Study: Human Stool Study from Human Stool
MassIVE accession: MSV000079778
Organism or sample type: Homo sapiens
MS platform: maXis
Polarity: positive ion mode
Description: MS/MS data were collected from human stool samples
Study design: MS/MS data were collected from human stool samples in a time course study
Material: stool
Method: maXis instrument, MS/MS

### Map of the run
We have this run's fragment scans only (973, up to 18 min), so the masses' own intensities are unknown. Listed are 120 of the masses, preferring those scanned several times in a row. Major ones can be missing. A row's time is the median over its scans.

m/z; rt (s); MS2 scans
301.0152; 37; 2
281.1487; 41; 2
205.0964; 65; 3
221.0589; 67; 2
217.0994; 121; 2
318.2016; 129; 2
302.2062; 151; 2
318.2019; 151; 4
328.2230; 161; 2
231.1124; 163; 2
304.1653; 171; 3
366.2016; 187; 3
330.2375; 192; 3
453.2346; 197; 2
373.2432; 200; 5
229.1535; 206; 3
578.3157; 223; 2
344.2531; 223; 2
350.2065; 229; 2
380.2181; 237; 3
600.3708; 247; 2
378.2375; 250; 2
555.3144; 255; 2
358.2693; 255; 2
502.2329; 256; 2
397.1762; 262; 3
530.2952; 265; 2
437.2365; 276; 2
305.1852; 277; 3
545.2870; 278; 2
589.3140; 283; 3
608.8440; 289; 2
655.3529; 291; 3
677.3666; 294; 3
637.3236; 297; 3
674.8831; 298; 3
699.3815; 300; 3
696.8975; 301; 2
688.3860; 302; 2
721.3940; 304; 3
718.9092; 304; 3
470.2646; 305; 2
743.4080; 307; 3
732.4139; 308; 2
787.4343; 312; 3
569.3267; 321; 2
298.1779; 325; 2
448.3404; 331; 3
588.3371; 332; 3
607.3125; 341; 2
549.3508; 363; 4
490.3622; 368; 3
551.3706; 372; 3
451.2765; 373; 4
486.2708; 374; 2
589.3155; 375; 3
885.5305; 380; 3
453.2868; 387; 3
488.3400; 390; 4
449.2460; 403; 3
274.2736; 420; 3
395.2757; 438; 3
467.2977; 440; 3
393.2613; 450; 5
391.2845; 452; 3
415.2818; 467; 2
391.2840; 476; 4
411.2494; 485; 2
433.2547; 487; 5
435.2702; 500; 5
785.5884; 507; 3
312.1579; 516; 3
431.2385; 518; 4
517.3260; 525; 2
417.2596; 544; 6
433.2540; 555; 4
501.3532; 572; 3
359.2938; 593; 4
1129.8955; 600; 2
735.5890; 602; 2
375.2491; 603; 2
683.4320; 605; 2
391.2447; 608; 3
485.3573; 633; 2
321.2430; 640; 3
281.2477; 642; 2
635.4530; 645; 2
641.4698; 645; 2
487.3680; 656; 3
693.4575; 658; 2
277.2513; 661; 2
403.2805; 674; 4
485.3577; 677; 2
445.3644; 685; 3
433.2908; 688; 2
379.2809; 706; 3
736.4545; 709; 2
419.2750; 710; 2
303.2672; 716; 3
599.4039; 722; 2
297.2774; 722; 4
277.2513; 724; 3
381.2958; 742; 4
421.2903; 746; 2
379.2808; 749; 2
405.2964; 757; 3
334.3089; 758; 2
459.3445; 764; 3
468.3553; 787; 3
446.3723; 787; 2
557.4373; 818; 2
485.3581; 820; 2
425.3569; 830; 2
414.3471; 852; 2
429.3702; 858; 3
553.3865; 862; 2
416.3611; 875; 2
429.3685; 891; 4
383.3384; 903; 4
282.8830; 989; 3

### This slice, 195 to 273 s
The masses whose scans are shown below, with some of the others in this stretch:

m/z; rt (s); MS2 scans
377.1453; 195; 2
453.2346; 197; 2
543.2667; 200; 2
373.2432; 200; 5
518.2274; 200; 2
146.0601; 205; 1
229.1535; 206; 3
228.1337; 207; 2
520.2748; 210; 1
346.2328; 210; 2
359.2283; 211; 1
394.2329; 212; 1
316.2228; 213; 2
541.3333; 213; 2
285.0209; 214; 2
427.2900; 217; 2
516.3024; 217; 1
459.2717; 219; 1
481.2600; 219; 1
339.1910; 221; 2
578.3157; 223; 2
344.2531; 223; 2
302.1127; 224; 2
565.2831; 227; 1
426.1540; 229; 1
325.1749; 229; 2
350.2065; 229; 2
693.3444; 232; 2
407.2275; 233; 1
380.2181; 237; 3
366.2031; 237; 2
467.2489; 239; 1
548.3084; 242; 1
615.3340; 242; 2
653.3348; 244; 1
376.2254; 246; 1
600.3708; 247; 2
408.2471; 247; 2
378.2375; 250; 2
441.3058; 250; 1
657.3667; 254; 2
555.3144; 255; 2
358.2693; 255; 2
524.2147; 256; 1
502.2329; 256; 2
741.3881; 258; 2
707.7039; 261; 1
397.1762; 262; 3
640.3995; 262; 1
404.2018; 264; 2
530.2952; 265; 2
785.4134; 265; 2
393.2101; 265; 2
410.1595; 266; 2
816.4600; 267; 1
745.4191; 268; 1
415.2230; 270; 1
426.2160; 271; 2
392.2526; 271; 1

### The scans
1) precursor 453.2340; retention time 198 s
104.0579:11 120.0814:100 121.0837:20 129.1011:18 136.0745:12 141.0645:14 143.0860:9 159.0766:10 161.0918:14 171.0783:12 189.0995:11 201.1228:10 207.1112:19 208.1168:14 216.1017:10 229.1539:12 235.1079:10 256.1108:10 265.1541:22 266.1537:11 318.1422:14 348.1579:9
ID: Ion C21H33N4O7+, likely [M+H]+ of C21H32N4O7; structure open. (p = 0.89). Class: Polypeptides. This scan alone may not settle the call.
Annotated peaks: 120.0814 C8H10N+; 129.1011 C6H13N2O+; 143.0860 C11H11+; 159.0766 C6H11N2O3+; 161.0918 C6H13N2O3+; 201.1228 C9H17N2O3+; 207.1112 C11H15N2O2+; 216.1017 C13H14NO2+; 229.1539 C11H21N2O3+; 235.1079 C12H15N2O3+; 265.1541 C14H21N2O3+ (C7H12N2O4 lost); 266.1537 C18H20NO+
Candidates for C21H32N4O7 [M+H]+, with the chance of each: CC(C)C(NC(=O)C(Cc1ccccc1)NC(=O)C(CO)NC(=O)C(N)C(C)O)C(=O)O (in silico) (0.17); something else (0.83)

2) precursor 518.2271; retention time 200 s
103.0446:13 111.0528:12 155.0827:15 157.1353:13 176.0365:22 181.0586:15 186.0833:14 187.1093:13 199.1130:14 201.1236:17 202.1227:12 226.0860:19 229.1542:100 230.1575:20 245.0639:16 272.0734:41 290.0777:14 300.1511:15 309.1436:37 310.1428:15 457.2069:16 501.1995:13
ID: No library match. Formula candidates: C26H36N3O6S+, score 0.08. Mass differences fit NH3 to 501.1995.

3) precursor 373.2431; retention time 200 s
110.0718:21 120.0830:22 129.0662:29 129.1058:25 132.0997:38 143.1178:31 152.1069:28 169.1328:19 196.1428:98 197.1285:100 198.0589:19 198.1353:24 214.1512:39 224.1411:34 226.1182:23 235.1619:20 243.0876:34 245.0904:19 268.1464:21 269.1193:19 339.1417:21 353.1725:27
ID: Ion formula probably C17H33N4O5+. (p = 0.55).
Annotated peaks: 110.0718 C5H8N3+; 129.0662 C5H9N2O2+; 143.1178 C7H15N2O+; 152.1069 C9H14NO+; 169.1328 C9H17N2O+; 196.1428 C10H18N3O+ (C7H15NO4 lost); 197.1285 C10H17N2O2+ (C7H16N2O3 lost); 226.1182 C10H16N3O3+ (C7H17NO2 lost)

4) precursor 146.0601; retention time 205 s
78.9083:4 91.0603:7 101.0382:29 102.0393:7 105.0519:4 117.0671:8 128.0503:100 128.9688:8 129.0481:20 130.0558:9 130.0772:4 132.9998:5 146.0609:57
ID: Composition C9H8NO+; not identified further. (p = 0.98). Class: Isoquinolines and derivatives. This scan alone may not settle the call.
Annotated peaks: 101.0382 C8H5+ (CH3NO lost); 128.0503 C9H6N+ (H2O lost); 146.0609 precursor

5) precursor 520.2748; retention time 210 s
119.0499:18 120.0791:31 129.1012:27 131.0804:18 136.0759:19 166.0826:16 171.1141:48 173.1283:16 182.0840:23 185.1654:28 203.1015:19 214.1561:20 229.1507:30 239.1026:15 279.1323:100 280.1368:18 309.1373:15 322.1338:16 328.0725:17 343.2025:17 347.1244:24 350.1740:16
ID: Ion formula probably C25H38N5O7+. This scan alone may not settle the call. (p = 0.72).
Annotated peaks: 119.0499 C8H7O+; 136.0759 C8H10NO+; 166.0826 C4H12N3O4+; 171.1141 C8H15N2O2+; 173.1283 C8H17N2O2+; 185.1654 C10H21N2O+; 214.1561 C10H20N3O2+; 239.1026 C11H15N2O4+; 322.1338 C10H20N5O7+ (C15H18 lost); 343.2025 C20H27N2O3+ (C5H11N3O4 lost); 347.1244 C17H19N2O6+ (C8H19N3O lost)

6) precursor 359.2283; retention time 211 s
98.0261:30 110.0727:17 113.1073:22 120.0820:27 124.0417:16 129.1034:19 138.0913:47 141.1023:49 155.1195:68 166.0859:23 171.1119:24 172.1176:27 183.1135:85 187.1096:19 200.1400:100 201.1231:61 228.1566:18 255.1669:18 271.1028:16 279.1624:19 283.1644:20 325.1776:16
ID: [M+H]+ of C16H30N4O5; a weak lead is Asn-Ile-Leu, CCC(C)C(NC(=O)C(N)CC(N)=O)C(=O)NC(CC(C)C)C(=O)O or something close to it. (p = 0.51). Class: Polypeptides.
Annotated peaks: 113.1073 C6H13N2+; 120.0820 C8H10N+; 129.1034 C6H13N2O+; 138.0913 C8H12NO+; 141.1023 C7H13N2O+; 166.0859 C9H12NO2+ (C7H19N3O3 lost); 171.1119 C8H15N2O2+ (C8H16N2O3 lost); 183.1135 C9H15N2O2+ (C7H16N2O3 lost); 200.1400 C9H18N3O2+ (C7H13NO3 lost); 201.1231 C9H17N2O3+ (C7H14N2O2 lost); 255.1669 C8H23N4O5+ (C8H8 lost); 283.1644 C14H23N2O4+ (C2H8N2O lost)

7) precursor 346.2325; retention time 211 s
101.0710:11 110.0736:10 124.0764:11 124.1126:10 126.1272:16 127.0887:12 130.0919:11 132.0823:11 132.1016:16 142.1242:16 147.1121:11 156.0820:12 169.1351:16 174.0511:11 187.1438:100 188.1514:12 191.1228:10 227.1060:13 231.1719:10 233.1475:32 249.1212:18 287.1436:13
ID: Ion formula probably C16H32N3O5+. (p = 0.53).
Annotated peaks: 101.0710 C4H9N2O+; 124.0764 C7H10NO+; 124.1126 C8H14N+; 126.1272 C8H16N+; 132.1016 C6H14NO2+; 147.1121 C6H15N2O2+ (C10H17NO3 lost); 156.0820 C11H10N+; 174.0511 C5H8N3O4+ (C11H24O lost); 187.1438 C9H19N2O2+ (C7H13NO3 lost); 231.1719 C11H23N2O3+ (C5H9NO2 lost)
Candidates for C16H31N3O5 [M+H]+, with the chance of each: Thr-Leu-Leu, CC(C)CC(NC(=O)C(CC(C)C)NC(=O)C(N)C(C)O)C(=O)O (0.14); Thr-Ile-Ile, CCC(C)C(NC(=O)C(NC(=O)C(N)C(C)O)C(C)CC)C(=O)O (0.08); Thr-Leu-Ile, CCC(C)C(NC(=O)C(CC(C)C)NC(=O)C(N)C(C)O)C(=O)O (0.06); Thr-Ile-Leu, CCC(C)C(NC(=O)C(N)C(C)O)C(=O)NC(CC(C)C)C(=O)O (0.05); something else (0.67)

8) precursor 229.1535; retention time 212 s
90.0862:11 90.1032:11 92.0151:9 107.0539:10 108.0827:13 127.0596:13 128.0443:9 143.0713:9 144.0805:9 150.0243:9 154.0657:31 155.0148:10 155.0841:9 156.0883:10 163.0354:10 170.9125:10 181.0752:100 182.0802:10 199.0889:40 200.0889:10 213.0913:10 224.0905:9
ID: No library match. No formula scored well. Fragments with one fitting formula: 90.1032 C3H12N3+.

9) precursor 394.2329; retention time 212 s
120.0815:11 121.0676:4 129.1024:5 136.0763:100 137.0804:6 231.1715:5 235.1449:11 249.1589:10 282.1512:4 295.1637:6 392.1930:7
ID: [M+H]+ of C20H31N3O5; a weak lead is Tyr-Leu-Val, CC(C)CC(NC(=O)C(N)Cc1ccc(O)cc1)C(=O)NC(C(=O)O)C(C)C or something close to it. (p = 0.51).
Annotated peaks: 120.0815 C8H10N+; 129.1024 C6H13N2O+; 136.0763 C8H10NO+; 231.1715 C11H23N2O3+ (C9H9NO2 lost); 235.1449 C13H19N2O2+ (C7H13NO3 lost); 249.1589 C14H21N2O2+ (C6H11NO3 lost); 282.1512 C18H20NO2+; 295.1637 C15H23N2O4+ (C5H9NO lost)

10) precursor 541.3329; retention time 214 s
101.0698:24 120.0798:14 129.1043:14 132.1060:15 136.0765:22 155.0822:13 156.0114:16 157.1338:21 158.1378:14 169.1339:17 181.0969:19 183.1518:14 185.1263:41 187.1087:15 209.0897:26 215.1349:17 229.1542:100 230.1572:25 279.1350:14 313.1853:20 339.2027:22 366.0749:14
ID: Ion formula probably C25H45N6O7+. The call may need more than this one scan. (p = 0.67).
Annotated peaks: 120.0798 C8H10N+; 136.0765 C8H10NO+; 155.0822 C7H11N2O2+; 157.1338 C8H17N2O+; 169.1339 C9H17N2O+; 181.0969 C9H13N2O2+; 187.1087 C8H15N2O3+; 229.1542 C11H21N2O3+; 339.2027 C16H27N4O4+

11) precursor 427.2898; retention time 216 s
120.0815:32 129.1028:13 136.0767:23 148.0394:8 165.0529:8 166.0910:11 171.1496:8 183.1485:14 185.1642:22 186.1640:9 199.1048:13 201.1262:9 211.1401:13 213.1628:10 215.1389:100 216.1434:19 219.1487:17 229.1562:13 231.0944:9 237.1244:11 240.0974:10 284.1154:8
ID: Ion C21H39N4O5+, likely [M+H]+ of C21H38N4O5; structure open. (p = 0.91). Class: Polypeptides. This scan alone may not settle the call.
Annotated peaks: 120.0815 C8H10N+; 129.1028 C6H13N2O+; 136.0767 C8H10NO+; 148.0394 C8H6NO2+; 171.1496 C9H19N2O+; 183.1485 C10H19N2O+; 185.1642 C10H21N2O+; 199.1048 C4H15N4O5+; 211.1401 C6H19N4O4+; 213.1628 C16H21+; 215.1389 C10H19N2O3+; 219.1487 C13H19N2O+; 229.1562 C11H21N2O3+ (C10H18N2O2 lost); 237.1244 C12H17N2O3+ (C9H22N2O2 lost); 240.0974 C10H14N3O4+ (C11H25NO lost)
Candidates for C21H38N4O5 [M+H]+, with the chance of each: CC(C)CC(NC(=O)C(N)C(C)C)C(=O)N1CCCC1C(=O)NC(C(=O)O)C(C)C (0.18); CCC(C)C(NC(=O)C(N)C(C)C)C(=O)N1CCCC1C(=O)NC(C(=O)O)C(C)C (in silico) (0.07); something else (0.75)

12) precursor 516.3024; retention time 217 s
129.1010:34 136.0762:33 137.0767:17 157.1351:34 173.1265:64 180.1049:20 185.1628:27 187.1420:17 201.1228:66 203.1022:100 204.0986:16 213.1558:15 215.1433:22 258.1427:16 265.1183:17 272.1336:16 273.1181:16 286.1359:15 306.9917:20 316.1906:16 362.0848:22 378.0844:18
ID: Ion formula probably C22H46NO12+. This scan alone may not settle the call. Some main peaks are unassigned, so the spectrum may be mixed.

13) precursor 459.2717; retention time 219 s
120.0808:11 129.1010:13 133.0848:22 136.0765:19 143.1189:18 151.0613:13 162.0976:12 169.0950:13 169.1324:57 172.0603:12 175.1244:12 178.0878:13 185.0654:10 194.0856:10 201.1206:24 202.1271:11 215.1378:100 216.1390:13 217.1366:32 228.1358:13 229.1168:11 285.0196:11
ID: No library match. No formula scored well. Fragments with one fitting formula: 143.1189 C7H15N2O+, 136.0765 C8H10NO+, 120.0808 C8H10N+.

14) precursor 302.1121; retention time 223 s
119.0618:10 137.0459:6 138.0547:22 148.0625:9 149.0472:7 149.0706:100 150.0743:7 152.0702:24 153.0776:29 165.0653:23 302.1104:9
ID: Tentatively Cc1ncc(CO)c(C=NNc2ccc(C(=O)O)cc2)c1O (C15H15N3O4, [M+H]+). (p = 0.51).
Annotated peaks: 138.0547 C7H8NO2+ (C8H8N2O2 lost); 149.0706 C8H9N2O+ (C7H7NO3 lost); 152.0702 C8H10NO2+ (C7H6N2O2 lost); 165.0653 C8H9N2O2+ (C7H7NO2 lost); 302.1104 precursor
Candidates for C15H15N3O4 [M+H]+, with the chance of each: Cc1ncc(CO)c(C=NNc2ccc(C(=O)O)cc2)c1O (0.51); Cc1ncc(CO)c(C=NN=Cc2ccc(O)c(O)c2)c1O (0.08); something else (0.41)

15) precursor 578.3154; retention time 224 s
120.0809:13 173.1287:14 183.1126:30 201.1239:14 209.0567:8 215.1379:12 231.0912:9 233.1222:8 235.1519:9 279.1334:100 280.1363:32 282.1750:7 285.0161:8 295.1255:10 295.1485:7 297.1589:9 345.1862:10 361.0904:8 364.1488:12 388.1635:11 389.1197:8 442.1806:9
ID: Ion formula probably C28H44N5O8+. The call may need more than this one scan. (p = 0.53).
Annotated peaks: 120.0809 C8H10N+; 173.1287 C8H17N2O2+; 183.1126 C9H15N2O2+; 201.1239 C9H17N2O3+; 209.0567 C9H9N2O4+; 215.1379 C10H19N2O3+; 231.0912 C16H11N2+; 279.1334 C14H19N2O4+; 282.1750 C9H24N5O5+; 297.1589 C18H21N2O2+; 361.0904 C18H17O8+; 388.1635 C18H22N5O5+ (C10H22O3 lost)

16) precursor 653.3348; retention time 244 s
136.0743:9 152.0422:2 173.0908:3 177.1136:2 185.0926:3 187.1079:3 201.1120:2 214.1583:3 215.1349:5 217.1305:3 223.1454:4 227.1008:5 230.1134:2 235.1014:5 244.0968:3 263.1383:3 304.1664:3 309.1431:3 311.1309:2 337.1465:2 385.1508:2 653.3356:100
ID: Ion formula probably C28H54NaO15+. Another ion of the same compound would help confirm this.

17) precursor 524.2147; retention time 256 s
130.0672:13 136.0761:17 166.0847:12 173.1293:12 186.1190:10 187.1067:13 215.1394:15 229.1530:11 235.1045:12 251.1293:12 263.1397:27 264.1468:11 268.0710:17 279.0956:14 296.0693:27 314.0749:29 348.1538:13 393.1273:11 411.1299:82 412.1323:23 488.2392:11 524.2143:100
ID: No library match. No formula scored well. Mass differences fit HCl to 488.2392.

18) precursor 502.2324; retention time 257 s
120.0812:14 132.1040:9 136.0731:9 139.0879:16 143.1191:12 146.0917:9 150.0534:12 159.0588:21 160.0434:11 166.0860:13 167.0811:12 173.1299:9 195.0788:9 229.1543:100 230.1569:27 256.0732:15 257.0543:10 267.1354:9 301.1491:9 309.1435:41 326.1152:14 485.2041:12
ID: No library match. Formula candidates: C19H41N3O8PS+, score 0.10; C21H36N5O7S+, score 0.09. Fragments with one fitting formula: 146.0917 C5H12N3O2+, 143.1191 C7H15N2O+, 139.0879 C7H11N2O+, 120.0812 C8H10N+.

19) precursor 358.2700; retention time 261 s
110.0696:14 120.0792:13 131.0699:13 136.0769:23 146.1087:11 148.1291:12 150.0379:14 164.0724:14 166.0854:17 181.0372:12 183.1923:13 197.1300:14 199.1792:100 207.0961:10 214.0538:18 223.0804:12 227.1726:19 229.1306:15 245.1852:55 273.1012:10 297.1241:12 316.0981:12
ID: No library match. No formula scored well. Fragments with one fitting formula: 136.0769 C8H10NO+.

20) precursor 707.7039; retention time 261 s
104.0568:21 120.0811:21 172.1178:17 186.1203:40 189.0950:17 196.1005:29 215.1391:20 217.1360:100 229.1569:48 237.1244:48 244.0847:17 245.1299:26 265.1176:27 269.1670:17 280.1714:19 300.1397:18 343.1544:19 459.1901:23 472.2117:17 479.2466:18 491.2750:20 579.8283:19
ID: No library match. No formula scored well. Fragments with one fitting formula: 172.1178 C6H14N5O+, 120.0811 C8H10N+.

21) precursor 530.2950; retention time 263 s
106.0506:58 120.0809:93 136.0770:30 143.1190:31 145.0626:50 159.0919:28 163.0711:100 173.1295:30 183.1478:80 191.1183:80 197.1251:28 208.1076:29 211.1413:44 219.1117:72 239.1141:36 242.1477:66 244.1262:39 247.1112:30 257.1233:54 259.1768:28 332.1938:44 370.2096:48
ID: Ion formula probably C27H40N5O6+. The call may need more than this one scan. (p = 0.52).
Annotated peaks: 106.0506 C3H8NO3+; 120.0809 C8H10N+; 136.0770 C8H10NO+; 143.1190 C7H15N2O+; 159.0919 C10H11N2+; 163.0711 C5H11N2O4+; 173.1295 C8H17N2O2+; 191.1183 C11H15N2O+; 197.1251 C5H17N4O4+; 208.1076 C10H14N3O2+; 211.1413 C6H19N4O4+; 219.1117 C12H15N2O2+; 239.1141 C10H15N4O3+; 242.1477 C6H20N5O5+; 244.1262 C5H18N5O6+; 247.1112 C18H15O+; 257.1233 C10H17N4O4+; 259.1768 C11H23N4O3+; 332.1938 C13H26N5O5+ (C14H14O lost)

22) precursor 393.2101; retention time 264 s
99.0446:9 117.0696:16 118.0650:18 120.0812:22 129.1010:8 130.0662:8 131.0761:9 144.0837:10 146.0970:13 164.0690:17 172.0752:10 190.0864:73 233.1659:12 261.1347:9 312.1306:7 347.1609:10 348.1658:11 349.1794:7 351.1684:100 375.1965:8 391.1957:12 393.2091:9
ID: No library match. Formula candidates: C19H29N4O5+, score 0.15. Fragments with one fitting formula: 146.0970 C10H12N+, 130.0662 C9H8N+, 120.0812 C8H10N+, 118.0650 C8H8N+, 117.0696 C9H9+.

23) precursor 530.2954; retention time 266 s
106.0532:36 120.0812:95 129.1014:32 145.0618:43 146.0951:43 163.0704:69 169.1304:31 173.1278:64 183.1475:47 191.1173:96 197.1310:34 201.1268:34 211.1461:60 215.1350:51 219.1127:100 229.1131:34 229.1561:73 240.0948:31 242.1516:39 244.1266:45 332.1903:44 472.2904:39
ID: Ion formula probably C27H40N5O6+. The call may need more than this one scan. (p = 0.59).
Annotated peaks: 120.0812 C8H10N+; 129.1014 C6H13N2O+; 145.0618 C5H9N2O3+; 146.0951 C10H12N+; 163.0704 C5H11N2O4+; 173.1278 C8H17N2O2+; 191.1173 C11H15N2O+; 197.1310 C15H17+; 201.1268 C14H17O+; 219.1127 C12H15N2O2+; 229.1131 C5H17N4O6+; 229.1561 C11H21N2O3+; 240.0948 C5H14N5O6+; 244.1266 C5H18N5O6+; 332.1903 C13H26N5O5+ (C14H14O lost); 472.2904 C25H38N5O4+ (C2H2O2 lost)

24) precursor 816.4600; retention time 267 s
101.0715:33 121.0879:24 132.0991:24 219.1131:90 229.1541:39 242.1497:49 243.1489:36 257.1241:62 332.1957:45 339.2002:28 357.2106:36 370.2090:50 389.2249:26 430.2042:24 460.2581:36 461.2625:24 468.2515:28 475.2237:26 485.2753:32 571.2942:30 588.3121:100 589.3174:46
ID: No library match. No formula scored well. Fragments with one fitting formula: 101.0715 C4H9N2O+.

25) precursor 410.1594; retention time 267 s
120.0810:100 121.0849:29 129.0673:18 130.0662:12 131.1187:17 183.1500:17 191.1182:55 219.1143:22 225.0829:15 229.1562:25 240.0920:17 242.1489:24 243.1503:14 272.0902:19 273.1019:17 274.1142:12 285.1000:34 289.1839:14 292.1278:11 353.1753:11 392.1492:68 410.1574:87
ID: Ion C23H24NO6+, likely [M+H]+ of C23H23NO6; structure open. This scan alone may not settle the call. (p = 0.89).
Annotated peaks: 120.0810 C8H10N+; 130.0662 C9H8N+; 272.0902 C15H14NO4+ (C8H10O2 lost); 392.1492 C23H22NO5+ (H2O lost); 410.1574 precursor

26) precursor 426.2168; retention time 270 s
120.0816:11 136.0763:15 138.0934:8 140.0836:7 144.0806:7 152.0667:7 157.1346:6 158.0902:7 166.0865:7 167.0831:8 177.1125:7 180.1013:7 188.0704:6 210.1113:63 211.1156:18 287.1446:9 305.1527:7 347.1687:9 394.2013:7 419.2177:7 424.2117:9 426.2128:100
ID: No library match. No formula scored well. Fragments with one fitting formula: 157.1346 C8H17N2O+, 144.0806 C10H10N+, 120.0816 C8H10N+.

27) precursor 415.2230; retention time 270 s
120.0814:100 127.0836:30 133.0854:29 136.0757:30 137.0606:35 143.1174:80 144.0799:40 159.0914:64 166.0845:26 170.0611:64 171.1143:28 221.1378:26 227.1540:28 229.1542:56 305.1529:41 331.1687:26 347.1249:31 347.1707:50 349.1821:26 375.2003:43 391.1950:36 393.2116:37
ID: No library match. No formula scored well. Fragments with one fitting formula: 159.0914 C10H11N2+, 120.0814 C8H10N+.

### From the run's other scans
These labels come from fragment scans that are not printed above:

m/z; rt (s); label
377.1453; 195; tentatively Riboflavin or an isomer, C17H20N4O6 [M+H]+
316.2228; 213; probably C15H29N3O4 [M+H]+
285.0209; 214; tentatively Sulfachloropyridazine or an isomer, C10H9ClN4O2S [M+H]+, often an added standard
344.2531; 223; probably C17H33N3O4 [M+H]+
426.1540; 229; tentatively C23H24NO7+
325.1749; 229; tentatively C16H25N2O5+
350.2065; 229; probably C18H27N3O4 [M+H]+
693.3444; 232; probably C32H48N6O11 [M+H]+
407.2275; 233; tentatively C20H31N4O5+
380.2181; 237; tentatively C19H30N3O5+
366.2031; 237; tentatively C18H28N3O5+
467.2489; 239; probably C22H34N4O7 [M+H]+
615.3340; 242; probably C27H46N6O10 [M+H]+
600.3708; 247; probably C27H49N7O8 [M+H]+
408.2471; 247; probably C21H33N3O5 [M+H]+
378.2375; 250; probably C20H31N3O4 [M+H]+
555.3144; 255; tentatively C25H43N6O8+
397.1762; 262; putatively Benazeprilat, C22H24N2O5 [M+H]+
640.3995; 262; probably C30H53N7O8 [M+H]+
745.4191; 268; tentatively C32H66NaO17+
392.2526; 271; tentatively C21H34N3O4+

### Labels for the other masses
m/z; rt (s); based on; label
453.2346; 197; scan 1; probably C21H32N4O7 [M+H]+
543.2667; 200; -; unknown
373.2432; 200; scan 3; tentatively C17H33N4O5+
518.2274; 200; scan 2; unknown
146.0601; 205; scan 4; probably C9H8NO+
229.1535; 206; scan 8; unknown
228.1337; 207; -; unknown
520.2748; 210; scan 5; tentatively C25H38N5O7+
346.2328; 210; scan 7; tentatively C16H32N3O5+
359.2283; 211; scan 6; tentatively Asn-Ile-Leu or an isomer, C16H30N4O5 [M+H]+
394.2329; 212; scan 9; tentatively Tyr-Leu-Val or an isomer, C20H31N3O5 [M+H]+
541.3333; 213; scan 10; tentatively C25H45N6O7+
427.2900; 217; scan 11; probably C21H38N4O5 [M+H]+
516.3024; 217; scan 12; tentatively C22H46NO12+ (the spectrum may be mixed)
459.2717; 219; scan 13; unknown
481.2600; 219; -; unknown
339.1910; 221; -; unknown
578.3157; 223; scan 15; tentatively C28H44N5O8+
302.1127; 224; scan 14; tentatively Cc1ncc(CO)c(C=NNc2ccc(C(=O)O)cc2)c1O, C15H15N3O4 [M+H]+
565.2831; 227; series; likely an ethoxylated polymer, one of a series 44.026 Da apart in neutral mass
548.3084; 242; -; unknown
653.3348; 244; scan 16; tentatively C28H54NaO15+, in a PEG-type series, so probably a contaminant
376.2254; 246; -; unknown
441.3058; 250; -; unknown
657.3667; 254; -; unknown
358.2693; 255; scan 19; unknown
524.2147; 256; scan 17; unknown
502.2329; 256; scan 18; unknown
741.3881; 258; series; likely an ethoxylated polymer, one of a series 44.026 Da apart in neutral mass
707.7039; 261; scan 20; unknown
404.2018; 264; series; likely an ethoxylated polymer, one of a series 44.026 Da apart in neutral mass
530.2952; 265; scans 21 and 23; tentatively C27H40N5O6+
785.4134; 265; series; likely an ethoxylated polymer, one of a series 44.026 Da apart in neutral mass
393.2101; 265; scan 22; unknown
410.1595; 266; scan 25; probably C23H23NO6 [M+H]+
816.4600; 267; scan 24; unknown
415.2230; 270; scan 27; unknown
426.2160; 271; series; likely an ethoxylated polymer, one of a series 44.026 Da apart in neutral mass